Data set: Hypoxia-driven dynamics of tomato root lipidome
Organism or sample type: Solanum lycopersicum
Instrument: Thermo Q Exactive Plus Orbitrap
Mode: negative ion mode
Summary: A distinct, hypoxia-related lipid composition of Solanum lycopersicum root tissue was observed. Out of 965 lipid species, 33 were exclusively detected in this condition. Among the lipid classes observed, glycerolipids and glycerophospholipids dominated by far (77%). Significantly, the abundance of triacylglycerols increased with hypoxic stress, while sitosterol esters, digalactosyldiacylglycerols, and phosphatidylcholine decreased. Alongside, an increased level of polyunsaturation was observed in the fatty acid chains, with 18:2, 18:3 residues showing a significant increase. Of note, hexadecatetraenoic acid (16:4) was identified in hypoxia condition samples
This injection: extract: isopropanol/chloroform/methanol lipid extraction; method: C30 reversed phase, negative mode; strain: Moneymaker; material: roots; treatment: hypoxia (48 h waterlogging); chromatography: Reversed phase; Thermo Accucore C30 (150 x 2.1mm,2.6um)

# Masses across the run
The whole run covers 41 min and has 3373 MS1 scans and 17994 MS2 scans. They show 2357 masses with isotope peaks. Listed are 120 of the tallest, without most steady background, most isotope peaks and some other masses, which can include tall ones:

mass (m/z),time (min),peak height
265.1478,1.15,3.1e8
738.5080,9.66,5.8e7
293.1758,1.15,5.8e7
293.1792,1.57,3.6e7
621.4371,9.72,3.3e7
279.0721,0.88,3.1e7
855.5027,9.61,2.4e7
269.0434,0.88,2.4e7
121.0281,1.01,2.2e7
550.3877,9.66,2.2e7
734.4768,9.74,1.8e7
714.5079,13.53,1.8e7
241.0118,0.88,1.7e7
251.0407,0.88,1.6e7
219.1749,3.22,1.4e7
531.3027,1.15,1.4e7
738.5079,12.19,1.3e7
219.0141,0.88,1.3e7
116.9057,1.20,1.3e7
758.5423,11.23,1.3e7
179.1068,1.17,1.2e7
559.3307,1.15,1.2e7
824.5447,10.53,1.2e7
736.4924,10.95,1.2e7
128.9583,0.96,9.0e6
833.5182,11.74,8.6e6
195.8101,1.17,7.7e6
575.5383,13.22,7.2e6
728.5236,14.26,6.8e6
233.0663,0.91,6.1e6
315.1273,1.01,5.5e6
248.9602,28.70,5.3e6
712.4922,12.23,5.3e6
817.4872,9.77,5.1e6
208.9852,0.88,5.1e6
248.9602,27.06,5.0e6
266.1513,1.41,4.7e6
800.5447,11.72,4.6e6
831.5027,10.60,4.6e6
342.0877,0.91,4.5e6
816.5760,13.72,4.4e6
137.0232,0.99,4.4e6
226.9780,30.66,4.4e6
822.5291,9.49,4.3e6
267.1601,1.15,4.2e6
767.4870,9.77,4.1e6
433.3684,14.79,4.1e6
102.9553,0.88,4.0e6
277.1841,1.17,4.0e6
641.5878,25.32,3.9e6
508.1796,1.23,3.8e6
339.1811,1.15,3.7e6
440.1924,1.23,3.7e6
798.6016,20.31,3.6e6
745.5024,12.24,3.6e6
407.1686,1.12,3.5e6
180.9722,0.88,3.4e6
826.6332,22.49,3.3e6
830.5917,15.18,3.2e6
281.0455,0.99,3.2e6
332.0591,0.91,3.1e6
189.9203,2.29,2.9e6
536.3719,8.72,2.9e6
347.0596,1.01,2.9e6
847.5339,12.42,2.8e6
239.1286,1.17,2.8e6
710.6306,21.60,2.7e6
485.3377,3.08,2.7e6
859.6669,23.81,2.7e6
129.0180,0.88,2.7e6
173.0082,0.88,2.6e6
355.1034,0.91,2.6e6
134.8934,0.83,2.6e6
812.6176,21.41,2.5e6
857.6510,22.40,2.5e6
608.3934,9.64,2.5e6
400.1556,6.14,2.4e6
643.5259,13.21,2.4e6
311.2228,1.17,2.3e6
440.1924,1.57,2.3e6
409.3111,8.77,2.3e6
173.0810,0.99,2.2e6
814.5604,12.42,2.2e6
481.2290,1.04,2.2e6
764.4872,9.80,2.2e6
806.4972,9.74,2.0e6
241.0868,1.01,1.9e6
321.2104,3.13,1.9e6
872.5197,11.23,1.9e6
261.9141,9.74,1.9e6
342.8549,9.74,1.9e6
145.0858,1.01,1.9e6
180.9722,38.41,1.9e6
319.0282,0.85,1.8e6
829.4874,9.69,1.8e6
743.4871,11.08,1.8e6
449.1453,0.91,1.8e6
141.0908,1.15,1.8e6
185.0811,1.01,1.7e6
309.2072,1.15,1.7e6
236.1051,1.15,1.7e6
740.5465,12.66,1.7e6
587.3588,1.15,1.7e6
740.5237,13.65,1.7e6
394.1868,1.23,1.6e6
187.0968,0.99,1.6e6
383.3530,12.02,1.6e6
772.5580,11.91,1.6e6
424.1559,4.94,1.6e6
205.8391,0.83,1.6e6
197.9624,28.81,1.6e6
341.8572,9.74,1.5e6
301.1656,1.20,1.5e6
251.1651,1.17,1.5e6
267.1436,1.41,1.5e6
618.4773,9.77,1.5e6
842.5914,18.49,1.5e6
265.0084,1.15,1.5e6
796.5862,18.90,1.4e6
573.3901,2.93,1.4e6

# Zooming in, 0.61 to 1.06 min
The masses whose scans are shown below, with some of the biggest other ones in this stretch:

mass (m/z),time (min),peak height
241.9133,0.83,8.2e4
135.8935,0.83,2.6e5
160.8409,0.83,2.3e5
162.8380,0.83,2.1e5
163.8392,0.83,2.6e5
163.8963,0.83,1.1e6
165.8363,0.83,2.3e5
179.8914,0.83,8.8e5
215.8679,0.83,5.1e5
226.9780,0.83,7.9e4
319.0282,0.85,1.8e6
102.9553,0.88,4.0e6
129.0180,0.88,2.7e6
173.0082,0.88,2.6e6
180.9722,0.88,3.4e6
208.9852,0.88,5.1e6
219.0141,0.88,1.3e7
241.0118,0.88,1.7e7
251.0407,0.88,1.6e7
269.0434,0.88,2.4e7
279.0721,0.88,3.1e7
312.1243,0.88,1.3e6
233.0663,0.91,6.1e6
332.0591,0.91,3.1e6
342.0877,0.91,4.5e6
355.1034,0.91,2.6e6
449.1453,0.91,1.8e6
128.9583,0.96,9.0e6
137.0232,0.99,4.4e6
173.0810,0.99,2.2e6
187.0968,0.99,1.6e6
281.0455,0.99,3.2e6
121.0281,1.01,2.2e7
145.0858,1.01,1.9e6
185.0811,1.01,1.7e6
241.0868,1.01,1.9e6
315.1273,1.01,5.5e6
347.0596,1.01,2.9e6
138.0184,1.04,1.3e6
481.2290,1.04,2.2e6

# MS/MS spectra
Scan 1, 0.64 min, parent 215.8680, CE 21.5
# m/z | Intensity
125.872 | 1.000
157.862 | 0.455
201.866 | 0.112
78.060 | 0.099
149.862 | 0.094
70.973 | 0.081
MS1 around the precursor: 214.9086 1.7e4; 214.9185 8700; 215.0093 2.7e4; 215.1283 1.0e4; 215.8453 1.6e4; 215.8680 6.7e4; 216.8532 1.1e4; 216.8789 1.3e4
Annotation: Reads as inorganic or metal-containing ion. Estimated probability 0.80.

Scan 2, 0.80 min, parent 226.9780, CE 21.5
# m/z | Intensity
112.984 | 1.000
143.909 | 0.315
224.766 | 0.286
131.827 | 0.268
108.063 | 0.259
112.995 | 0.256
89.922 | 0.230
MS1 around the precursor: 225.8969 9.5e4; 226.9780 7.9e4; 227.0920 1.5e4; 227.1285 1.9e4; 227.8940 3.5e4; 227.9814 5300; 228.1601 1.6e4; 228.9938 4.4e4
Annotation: Reads as inorganic or metal-containing ion. Estimated probability 0.65.

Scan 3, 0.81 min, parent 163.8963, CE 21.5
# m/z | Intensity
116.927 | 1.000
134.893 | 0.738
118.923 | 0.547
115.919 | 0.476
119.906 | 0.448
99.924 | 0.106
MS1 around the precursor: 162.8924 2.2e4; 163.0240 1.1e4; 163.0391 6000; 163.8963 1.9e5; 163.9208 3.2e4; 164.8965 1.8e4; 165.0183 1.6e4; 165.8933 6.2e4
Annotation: Reads as inorganic or metal-containing ion. Estimated probability 0.80.

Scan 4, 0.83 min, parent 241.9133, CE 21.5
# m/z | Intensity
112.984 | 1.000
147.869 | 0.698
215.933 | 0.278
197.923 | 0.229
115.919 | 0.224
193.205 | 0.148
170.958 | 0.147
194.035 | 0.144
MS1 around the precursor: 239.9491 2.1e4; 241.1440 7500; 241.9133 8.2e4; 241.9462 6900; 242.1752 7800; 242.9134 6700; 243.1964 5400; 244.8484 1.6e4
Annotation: Reads as inorganic or metal-containing ion. Estimated probability 0.65.

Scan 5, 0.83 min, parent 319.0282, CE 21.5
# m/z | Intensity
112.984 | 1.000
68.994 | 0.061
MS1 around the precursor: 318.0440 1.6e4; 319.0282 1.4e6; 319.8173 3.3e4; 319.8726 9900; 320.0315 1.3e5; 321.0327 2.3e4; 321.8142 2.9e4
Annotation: Composition C9H12NaO11-; not identified further. Another ion of the same compound would help confirm this.

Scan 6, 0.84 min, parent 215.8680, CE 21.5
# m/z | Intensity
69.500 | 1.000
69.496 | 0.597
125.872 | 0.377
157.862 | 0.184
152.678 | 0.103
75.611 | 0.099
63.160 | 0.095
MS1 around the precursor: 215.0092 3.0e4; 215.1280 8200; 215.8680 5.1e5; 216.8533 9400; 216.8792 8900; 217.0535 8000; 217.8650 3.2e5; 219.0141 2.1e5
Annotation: Reads as inorganic or metal-containing ion. Estimated probability 0.80.

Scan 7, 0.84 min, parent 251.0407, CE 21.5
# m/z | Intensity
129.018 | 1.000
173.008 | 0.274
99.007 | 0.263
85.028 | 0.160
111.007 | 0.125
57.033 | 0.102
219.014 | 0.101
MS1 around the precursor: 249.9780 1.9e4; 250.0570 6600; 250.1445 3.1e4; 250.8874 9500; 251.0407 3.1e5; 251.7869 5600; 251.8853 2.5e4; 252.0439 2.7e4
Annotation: Composition C8H11O9-; not identified further.

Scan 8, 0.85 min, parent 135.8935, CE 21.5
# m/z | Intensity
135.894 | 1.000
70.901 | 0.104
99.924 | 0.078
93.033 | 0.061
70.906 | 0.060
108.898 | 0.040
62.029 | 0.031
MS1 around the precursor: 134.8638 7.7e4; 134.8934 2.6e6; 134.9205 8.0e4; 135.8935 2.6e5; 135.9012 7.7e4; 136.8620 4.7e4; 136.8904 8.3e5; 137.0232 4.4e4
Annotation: Reads as inorganic or metal-containing ion. Estimated probability 0.80.

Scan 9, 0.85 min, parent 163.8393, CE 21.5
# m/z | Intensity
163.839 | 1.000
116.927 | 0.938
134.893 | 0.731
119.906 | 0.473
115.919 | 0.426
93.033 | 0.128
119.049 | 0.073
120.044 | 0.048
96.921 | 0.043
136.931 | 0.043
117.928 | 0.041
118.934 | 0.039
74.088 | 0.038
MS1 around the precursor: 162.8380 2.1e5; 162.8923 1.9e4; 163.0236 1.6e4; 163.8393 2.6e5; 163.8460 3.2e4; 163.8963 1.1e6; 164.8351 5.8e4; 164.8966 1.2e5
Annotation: Reads as inorganic or metal-containing ion. Estimated probability 0.80. The spectrum may be mixed.

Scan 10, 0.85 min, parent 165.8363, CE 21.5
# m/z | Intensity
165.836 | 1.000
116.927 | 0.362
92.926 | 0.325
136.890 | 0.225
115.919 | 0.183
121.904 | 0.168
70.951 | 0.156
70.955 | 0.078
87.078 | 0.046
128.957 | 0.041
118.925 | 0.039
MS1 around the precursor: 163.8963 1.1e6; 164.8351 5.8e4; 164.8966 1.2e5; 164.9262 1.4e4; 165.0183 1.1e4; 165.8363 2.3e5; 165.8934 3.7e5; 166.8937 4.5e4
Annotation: Reads as inorganic or metal-containing ion. Estimated probability 0.80. The spectrum may be mixed.

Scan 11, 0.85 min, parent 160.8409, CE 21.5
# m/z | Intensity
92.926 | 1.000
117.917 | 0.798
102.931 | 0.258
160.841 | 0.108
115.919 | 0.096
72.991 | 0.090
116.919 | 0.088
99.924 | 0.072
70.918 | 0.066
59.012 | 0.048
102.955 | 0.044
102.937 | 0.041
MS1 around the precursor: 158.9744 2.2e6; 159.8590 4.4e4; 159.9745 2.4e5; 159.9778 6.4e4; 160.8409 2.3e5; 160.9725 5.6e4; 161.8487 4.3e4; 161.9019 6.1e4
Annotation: Reads as inorganic or metal-containing ion. Estimated probability 0.80.

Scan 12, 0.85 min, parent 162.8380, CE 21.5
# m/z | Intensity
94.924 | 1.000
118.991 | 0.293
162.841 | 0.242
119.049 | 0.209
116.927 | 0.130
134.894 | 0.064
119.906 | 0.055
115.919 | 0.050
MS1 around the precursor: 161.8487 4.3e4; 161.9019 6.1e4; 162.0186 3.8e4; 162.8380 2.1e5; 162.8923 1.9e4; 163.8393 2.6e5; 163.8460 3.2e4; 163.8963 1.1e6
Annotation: Reads as inorganic or metal-containing ion. Estimated probability 0.80.

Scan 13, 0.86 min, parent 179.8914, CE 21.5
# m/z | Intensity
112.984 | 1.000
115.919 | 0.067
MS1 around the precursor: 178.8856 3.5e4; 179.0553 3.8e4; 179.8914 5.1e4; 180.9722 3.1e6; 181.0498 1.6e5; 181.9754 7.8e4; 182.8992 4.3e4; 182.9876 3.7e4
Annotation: Reads as inorganic or metal-containing ion. Estimated probability 0.80.

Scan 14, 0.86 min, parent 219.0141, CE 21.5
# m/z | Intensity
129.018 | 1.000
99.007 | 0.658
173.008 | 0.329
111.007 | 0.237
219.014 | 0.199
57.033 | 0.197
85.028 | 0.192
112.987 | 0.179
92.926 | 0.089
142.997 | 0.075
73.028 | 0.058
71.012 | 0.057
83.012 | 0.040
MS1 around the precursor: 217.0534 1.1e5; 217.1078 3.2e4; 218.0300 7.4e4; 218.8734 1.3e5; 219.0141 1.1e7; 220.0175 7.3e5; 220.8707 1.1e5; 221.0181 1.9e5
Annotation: Comes out with scan 7, whose fragments include this mass, so it may be a piece broken off in the ion source. Without that clue: Tentative composition C7H7O8-. Another ion of the same compound would help confirm this.

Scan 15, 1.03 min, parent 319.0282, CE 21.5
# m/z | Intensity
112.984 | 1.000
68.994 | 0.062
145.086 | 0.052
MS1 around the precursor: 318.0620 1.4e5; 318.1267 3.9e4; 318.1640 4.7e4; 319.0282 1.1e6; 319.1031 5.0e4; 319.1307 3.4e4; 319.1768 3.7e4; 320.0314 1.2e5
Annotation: Elutes with scan 7, and the two masses fit one molecule, C7H10O7, as [M+HCOO]- there and [M+HCOO+HCOONa]- here. That would make the ion C9H12NaO11-.

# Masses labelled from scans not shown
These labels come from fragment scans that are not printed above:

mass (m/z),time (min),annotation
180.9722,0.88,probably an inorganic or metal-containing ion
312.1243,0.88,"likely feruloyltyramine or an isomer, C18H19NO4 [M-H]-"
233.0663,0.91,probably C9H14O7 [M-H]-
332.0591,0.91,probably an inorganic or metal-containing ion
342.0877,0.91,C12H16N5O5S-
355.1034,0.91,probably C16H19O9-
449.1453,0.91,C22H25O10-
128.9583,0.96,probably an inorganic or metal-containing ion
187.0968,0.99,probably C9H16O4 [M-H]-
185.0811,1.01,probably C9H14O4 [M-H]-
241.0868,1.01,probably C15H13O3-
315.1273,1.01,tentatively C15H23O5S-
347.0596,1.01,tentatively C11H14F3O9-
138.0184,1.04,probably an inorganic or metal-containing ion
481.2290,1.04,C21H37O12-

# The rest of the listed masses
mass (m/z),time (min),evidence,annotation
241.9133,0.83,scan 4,probably an inorganic or metal-containing ion
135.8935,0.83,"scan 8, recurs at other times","probably an inorganic or metal-containing ion (perhaps background, or a peak's tail)"
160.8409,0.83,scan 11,probably an inorganic or metal-containing ion
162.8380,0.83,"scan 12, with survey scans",probably an isotope peak of 160.8409
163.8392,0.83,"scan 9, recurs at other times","probably an inorganic or metal-containing ion (perhaps background, or a peak's tail)"
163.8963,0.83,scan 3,probably an inorganic or metal-containing ion
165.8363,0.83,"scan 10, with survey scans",probably an isotope peak of 163.8392
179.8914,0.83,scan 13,probably an inorganic or metal-containing ion
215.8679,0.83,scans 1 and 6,probably an inorganic or metal-containing ion
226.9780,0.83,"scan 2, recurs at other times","probably an inorganic or metal-containing ion (perhaps background, or a peak's tail)"
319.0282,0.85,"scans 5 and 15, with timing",probably [M+HCOO+HCOONa]- of the molecule that gives 251.0407 (C7H10O7)
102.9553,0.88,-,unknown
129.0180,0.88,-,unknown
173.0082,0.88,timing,probably an in-source fragment of the molecule that gives 251.0407 (C7H10O7)
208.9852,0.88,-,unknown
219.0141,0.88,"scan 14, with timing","C7H7O8-, probably an in-source fragment of the molecule that gives 251.0407 (C7H10O7)"
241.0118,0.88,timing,probably [M+Cl]- of the molecule that gives 251.0407 (C7H10O7)
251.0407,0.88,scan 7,"probably C8H11O9-, which with 241.0118, 319.0282, 173.0082 and 219.0141 fits [M+HCOO]- of C7H10O7"
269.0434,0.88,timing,probably [M+Cl]- of the molecule that gives 233.0663 (C9H14O7)
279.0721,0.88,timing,probably [M+HCOO]- of the molecule that gives 233.0663 (C9H14O7)
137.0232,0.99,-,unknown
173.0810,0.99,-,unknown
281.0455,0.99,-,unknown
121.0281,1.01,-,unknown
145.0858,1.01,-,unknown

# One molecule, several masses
- At 0.88 min, 5 masses probably come from one molecule, C7H10O7: 251.0407 [M+HCOO]-, 241.0118 [M+Cl]-, 319.0282 [M+HCOO+HCOONa]-, 173.0082 fragment and 219.0141 fragment.
- At 0.91 min, 3 masses probably come from one molecule, C9H14O7: 233.0663 [M-H]-, 279.0721 [M+HCOO]- and 269.0434 [M+Cl]-.